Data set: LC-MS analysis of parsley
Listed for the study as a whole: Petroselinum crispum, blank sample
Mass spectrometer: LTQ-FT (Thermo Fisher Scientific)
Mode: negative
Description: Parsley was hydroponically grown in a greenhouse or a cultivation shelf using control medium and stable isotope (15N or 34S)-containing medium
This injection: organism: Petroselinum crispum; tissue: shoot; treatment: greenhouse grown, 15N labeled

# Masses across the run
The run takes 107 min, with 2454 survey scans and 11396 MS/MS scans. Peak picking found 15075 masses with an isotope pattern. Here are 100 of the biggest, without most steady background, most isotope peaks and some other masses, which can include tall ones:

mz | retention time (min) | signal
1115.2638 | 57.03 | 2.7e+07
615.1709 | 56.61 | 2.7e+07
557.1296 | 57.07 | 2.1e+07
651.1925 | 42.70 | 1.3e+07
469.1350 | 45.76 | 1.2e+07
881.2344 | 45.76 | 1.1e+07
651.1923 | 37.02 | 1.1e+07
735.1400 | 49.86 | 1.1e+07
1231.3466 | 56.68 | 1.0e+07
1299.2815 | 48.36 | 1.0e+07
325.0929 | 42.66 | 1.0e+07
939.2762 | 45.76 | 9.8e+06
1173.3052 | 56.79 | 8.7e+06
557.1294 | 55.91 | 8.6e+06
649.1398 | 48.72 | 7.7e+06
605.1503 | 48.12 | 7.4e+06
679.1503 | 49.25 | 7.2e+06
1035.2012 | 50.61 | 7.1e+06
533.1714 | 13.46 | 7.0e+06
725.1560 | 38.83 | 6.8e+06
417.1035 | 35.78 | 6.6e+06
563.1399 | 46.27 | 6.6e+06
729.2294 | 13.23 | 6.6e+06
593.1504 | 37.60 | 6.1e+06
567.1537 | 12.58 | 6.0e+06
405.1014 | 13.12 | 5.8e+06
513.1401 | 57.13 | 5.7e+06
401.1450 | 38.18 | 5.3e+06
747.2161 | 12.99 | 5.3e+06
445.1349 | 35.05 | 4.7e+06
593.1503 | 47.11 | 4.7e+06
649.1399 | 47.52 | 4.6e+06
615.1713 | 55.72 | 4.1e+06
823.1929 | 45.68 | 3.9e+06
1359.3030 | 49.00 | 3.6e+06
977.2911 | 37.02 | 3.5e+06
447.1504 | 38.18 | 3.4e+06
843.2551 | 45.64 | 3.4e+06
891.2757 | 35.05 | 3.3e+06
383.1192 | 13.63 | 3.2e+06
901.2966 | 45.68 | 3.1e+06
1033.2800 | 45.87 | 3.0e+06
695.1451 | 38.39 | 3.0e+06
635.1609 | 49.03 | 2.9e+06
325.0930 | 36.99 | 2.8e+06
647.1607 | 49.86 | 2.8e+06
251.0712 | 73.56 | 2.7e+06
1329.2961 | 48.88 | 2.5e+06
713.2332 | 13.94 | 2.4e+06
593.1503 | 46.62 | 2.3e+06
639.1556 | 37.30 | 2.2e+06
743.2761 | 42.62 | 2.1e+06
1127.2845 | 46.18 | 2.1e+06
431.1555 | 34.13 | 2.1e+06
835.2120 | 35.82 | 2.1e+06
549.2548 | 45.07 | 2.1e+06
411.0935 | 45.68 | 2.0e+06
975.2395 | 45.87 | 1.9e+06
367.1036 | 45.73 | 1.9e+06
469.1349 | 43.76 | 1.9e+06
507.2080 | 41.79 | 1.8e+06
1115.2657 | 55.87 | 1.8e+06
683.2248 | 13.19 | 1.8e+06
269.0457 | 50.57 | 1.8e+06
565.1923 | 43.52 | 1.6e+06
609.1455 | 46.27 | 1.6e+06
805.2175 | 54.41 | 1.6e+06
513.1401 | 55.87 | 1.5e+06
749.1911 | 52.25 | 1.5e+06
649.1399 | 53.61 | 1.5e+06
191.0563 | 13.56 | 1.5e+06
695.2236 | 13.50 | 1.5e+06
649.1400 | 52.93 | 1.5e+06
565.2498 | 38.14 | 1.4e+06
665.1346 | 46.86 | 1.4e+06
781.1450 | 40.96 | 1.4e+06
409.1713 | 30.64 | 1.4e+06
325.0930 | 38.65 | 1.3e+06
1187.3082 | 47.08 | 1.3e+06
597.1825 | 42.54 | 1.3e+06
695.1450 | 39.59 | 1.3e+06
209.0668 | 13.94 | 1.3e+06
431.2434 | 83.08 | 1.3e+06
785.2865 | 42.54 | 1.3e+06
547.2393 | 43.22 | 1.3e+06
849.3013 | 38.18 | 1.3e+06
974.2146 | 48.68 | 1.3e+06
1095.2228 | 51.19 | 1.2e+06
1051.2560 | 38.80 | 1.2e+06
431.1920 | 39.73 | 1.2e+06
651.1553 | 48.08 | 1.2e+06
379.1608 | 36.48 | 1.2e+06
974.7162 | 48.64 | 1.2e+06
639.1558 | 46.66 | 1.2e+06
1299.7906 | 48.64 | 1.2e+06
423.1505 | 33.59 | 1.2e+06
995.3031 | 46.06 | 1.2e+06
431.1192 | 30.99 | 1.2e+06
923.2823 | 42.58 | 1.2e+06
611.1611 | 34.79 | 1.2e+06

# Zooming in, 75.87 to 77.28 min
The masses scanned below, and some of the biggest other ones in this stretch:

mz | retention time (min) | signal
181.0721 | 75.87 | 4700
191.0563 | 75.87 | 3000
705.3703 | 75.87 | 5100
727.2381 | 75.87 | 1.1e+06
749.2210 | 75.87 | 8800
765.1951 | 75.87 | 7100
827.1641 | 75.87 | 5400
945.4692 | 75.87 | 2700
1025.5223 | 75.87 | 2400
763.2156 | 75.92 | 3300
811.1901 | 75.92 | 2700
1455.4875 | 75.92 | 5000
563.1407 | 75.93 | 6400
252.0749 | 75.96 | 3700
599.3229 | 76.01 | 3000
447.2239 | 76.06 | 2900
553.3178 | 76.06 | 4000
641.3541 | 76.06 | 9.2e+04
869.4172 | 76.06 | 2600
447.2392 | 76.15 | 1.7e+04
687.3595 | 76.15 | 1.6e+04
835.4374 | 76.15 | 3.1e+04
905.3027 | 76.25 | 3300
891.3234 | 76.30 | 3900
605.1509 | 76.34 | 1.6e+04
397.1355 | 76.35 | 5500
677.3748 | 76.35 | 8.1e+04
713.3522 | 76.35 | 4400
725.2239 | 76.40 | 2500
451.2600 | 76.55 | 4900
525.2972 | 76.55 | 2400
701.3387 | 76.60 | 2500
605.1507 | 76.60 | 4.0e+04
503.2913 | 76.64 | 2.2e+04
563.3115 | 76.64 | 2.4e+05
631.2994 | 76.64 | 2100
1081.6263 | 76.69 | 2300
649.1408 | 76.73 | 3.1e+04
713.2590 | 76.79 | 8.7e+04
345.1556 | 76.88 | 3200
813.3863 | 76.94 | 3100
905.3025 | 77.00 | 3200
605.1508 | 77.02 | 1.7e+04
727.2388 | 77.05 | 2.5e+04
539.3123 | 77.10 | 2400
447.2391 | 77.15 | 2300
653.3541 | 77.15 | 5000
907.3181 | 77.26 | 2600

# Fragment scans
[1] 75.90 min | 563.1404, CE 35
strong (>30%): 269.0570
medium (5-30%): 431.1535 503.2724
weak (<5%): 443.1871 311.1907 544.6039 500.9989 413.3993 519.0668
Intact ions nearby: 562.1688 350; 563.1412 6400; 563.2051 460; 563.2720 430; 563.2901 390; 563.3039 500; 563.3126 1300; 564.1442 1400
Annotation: Tentative composition C26H27O14-. A better scan would help confirm this. Much of the strong signal is not assigned to this ion.

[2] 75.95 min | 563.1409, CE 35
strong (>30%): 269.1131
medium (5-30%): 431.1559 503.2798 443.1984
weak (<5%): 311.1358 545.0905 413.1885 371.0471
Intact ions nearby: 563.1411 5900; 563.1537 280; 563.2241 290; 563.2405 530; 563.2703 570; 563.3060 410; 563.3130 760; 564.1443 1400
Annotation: Tentative composition C26H27O14-. A better scan would help confirm this. Much of the strong signal is not assigned to this ion.

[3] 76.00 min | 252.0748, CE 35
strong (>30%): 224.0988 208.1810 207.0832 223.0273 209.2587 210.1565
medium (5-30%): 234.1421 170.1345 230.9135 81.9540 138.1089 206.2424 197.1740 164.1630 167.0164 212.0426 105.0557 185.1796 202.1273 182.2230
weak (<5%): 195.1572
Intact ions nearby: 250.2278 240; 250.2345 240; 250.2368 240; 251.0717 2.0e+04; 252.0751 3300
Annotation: Tentative composition C16H11O3-. The selected precursor is its M+1 isotope peak.

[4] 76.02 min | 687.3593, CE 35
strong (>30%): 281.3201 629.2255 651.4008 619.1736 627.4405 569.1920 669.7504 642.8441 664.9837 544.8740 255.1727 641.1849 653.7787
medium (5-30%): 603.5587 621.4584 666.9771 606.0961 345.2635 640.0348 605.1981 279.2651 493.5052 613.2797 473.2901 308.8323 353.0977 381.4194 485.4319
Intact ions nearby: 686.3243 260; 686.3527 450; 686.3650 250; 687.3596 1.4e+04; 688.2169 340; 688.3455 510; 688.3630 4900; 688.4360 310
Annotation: Tentative composition C34H55O14-. Much of the strong signal is not assigned to this ion.

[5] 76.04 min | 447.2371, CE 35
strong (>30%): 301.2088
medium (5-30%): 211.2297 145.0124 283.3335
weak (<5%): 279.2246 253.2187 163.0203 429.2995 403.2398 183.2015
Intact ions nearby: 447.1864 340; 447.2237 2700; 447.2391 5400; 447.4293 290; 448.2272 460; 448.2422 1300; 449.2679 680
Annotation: Tentative composition C25H35O7-. A better scan would help confirm this. Much of the strong signal is not assigned to this ion.

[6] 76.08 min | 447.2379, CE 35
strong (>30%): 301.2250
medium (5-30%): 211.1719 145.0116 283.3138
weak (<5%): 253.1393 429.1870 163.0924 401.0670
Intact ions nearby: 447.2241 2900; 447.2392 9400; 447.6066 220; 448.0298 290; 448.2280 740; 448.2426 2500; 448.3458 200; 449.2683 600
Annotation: Tentative composition C25H35O7-. A better scan would help confirm this.

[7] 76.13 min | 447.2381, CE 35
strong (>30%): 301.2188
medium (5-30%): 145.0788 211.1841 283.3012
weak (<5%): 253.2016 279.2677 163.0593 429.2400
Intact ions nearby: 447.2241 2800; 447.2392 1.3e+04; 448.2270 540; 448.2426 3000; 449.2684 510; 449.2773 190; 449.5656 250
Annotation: Tentative composition C25H35O7-.

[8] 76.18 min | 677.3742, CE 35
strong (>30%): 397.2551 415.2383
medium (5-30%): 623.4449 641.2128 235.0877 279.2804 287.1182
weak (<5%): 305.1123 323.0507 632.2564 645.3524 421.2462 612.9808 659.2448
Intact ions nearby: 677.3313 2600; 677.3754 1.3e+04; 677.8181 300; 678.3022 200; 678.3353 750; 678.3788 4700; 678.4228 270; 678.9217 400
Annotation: Formula candidates: C41H52F3N2OS- 0.21. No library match.

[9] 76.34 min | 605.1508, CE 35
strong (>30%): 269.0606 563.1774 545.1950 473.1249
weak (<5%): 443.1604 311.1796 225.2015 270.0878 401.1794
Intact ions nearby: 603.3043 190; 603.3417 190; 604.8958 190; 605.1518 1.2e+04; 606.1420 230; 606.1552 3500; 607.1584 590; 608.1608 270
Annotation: Tentative composition C28H29O15-. A better scan would help confirm this.
Assigned peaks: 473.1249: C27H21O8-
Structure candidates for C28H30O15 [M-H]-, most likely first: 6''-Acetylapiin, CC(=O)OCC1OC(Oc2cc(O)c3c(=O)cc(-c4ccc(O)cc4)oc3c2)C(OC2OCC(O)(CO)C2O)C(O)C1O (0.06) | CC(=O)OCC1OC(Oc2cc3c(c(O)c2C)C(=O)c2ccc(O)cc2C3=O)C(OC2OCC(O)C(O)C2O)C(O)C1O (0.04) | CC(=O)OC1C(Oc2cc(O)c3c(=O)cc(-c4ccc(O)cc4)oc3c2)OC(COC2OCC(O)(CO)C2O)C(O)C1O (0.04) | not listed (0.86)

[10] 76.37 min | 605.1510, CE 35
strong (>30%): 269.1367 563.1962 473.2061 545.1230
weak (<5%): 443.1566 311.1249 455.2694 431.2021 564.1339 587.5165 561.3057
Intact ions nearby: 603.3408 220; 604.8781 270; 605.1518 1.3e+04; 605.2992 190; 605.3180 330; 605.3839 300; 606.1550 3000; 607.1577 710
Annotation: Tentative composition C28H29O15-. A better scan would help confirm this. Much of the strong signal is not assigned to this ion.

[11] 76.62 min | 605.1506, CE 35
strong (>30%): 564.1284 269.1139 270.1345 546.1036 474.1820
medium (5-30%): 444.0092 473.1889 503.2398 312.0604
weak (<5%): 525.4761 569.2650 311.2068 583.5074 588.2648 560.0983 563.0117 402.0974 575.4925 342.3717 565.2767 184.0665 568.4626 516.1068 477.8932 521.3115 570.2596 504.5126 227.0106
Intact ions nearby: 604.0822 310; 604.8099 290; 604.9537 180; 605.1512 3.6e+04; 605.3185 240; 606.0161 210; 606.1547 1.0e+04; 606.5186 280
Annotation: Tentative composition C28H29O15-. A better scan would help confirm this. Much of the strong signal is not assigned to this ion.

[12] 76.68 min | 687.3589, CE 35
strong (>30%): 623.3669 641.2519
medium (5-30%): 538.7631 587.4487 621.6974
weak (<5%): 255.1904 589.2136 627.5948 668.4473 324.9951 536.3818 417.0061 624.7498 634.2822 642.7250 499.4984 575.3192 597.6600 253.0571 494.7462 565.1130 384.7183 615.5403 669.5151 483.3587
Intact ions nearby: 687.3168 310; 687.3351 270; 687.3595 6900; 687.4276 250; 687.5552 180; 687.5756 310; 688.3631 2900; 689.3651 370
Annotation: Tentative composition C34H55O14-.

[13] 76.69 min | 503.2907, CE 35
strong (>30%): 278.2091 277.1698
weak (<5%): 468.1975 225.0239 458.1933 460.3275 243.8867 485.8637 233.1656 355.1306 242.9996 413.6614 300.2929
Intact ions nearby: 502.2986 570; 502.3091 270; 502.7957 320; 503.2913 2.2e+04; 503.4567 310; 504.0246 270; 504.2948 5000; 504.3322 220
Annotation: Formula candidates: C23H43N4O6S- 0.09. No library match.

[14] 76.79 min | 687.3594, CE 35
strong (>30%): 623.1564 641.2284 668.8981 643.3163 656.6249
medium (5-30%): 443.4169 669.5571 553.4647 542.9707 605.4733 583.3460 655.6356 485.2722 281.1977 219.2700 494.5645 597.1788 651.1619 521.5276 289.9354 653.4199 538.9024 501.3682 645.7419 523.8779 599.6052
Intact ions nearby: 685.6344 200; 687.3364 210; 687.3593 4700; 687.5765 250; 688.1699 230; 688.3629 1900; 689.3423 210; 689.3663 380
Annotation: Tentative composition C34H55O14-. Much of the strong signal is not assigned to this ion.

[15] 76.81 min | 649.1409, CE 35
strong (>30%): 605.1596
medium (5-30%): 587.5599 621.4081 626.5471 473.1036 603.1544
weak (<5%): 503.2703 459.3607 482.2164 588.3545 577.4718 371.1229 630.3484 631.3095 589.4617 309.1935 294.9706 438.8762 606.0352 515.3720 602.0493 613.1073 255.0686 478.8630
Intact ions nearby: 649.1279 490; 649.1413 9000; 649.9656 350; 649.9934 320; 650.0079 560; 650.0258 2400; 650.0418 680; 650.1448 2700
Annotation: Formula candidates: C21H35N2O17P2- 0.18. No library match.

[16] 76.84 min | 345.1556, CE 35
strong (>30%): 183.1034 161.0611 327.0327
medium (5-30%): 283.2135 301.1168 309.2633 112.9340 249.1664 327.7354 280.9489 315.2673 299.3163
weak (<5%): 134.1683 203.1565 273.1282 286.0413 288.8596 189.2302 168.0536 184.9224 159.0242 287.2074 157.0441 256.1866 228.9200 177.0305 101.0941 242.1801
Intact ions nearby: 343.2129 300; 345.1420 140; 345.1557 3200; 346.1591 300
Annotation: Tentative composition C16H25O8-.
Assigned peaks: 183.1034: C10H15O3- loss of C6H10O5 | 161.0611: C10H9O2-

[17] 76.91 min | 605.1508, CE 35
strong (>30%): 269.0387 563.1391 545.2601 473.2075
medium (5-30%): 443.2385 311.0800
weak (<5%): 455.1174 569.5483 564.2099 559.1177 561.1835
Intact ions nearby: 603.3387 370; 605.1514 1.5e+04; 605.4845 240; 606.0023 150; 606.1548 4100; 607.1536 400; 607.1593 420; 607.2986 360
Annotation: Tentative composition C28H29O15-. A better scan would help confirm this.
Assigned peaks: 563.1391: C26H27O14- loss of C2H2O
Structure candidates for C28H30O15 [M-H]-, most likely first: CC(=O)OC1C(Oc2cc(O)c3c(=O)cc(-c4ccc(O)cc4)oc3c2)OC(COC2OCC(O)(CO)C2O)C(O)C1O (0.09) | 6''-Acetylapiin, CC(=O)OCC1OC(Oc2cc(O)c3c(=O)cc(-c4ccc(O)cc4)oc3c2)C(OC2OCC(O)(CO)C2O)C(O)C1O (0.06) | not listed (0.85)

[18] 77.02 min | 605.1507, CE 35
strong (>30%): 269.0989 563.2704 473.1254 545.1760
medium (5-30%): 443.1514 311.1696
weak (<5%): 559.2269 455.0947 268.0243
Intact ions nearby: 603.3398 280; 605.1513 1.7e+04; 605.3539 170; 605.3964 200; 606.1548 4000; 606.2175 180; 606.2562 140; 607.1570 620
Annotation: Tentative composition C28H29O15-. A better scan would help confirm this.

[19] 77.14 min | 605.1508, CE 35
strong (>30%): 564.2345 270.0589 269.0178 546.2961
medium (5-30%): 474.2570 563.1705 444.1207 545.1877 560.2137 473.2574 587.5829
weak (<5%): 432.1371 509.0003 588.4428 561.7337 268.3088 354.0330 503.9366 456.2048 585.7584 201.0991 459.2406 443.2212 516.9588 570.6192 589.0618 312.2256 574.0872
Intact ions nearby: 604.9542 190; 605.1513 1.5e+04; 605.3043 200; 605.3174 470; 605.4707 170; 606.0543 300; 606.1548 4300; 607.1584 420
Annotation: Tentative composition C28H29O15-. Much of the strong signal is not assigned to this ion.

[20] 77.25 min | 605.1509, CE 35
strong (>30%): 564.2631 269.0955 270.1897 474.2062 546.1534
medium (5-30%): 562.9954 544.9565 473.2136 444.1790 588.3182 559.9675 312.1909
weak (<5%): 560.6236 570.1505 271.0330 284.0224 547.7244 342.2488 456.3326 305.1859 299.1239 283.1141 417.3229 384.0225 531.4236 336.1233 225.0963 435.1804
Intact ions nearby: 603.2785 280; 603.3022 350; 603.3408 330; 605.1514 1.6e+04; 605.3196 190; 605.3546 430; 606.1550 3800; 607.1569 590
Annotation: Tentative composition C28H29O15-. A better scan would help confirm this. Much of the strong signal is not assigned to this ion.

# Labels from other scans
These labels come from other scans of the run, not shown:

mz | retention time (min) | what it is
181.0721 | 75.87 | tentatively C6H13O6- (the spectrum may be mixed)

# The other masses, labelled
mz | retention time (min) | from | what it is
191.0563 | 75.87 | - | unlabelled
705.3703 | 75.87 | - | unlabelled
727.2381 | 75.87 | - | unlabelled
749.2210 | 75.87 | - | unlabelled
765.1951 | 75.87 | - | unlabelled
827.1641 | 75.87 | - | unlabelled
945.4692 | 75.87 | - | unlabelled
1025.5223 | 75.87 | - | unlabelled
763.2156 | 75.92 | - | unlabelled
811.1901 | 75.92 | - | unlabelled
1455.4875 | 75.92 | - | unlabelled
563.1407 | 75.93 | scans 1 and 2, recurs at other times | tentatively C26H27O14- (the spectrum may be mixed) (perhaps background, or a peak's tail)
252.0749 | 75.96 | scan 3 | perhaps an isotope peak of C16H11O3-
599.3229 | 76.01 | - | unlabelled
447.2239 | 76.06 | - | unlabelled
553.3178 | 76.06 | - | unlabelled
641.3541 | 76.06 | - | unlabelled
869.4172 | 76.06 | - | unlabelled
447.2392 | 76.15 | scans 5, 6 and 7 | tentatively C25H35O7- (the spectrum may be mixed)
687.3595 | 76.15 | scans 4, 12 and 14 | tentatively C34H55O14- (the spectrum may be mixed)
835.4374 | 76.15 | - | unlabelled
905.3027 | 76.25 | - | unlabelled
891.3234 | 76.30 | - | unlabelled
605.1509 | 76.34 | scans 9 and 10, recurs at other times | tentatively C28H29O15- (perhaps background, or a peak's tail)
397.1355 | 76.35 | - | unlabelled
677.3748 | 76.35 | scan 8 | unlabelled
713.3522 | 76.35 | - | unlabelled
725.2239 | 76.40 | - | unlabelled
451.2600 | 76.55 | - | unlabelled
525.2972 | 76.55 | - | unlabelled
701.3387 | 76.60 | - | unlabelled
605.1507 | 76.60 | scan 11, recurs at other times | tentatively C28H29O15- (the spectrum may be mixed) (perhaps background, or a peak's tail)
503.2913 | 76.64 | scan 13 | unlabelled
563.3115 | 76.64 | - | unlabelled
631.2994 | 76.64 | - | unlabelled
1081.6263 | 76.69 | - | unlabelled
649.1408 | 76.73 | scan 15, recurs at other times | unlabelled (perhaps background, or a peak's tail)
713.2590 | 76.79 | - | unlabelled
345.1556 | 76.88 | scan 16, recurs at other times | tentatively C16H25O8- (perhaps background, or a peak's tail)
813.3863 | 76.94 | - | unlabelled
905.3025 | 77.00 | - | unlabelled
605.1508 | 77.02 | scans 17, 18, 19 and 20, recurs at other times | tentatively C28H29O15- (perhaps background, or a peak's tail)
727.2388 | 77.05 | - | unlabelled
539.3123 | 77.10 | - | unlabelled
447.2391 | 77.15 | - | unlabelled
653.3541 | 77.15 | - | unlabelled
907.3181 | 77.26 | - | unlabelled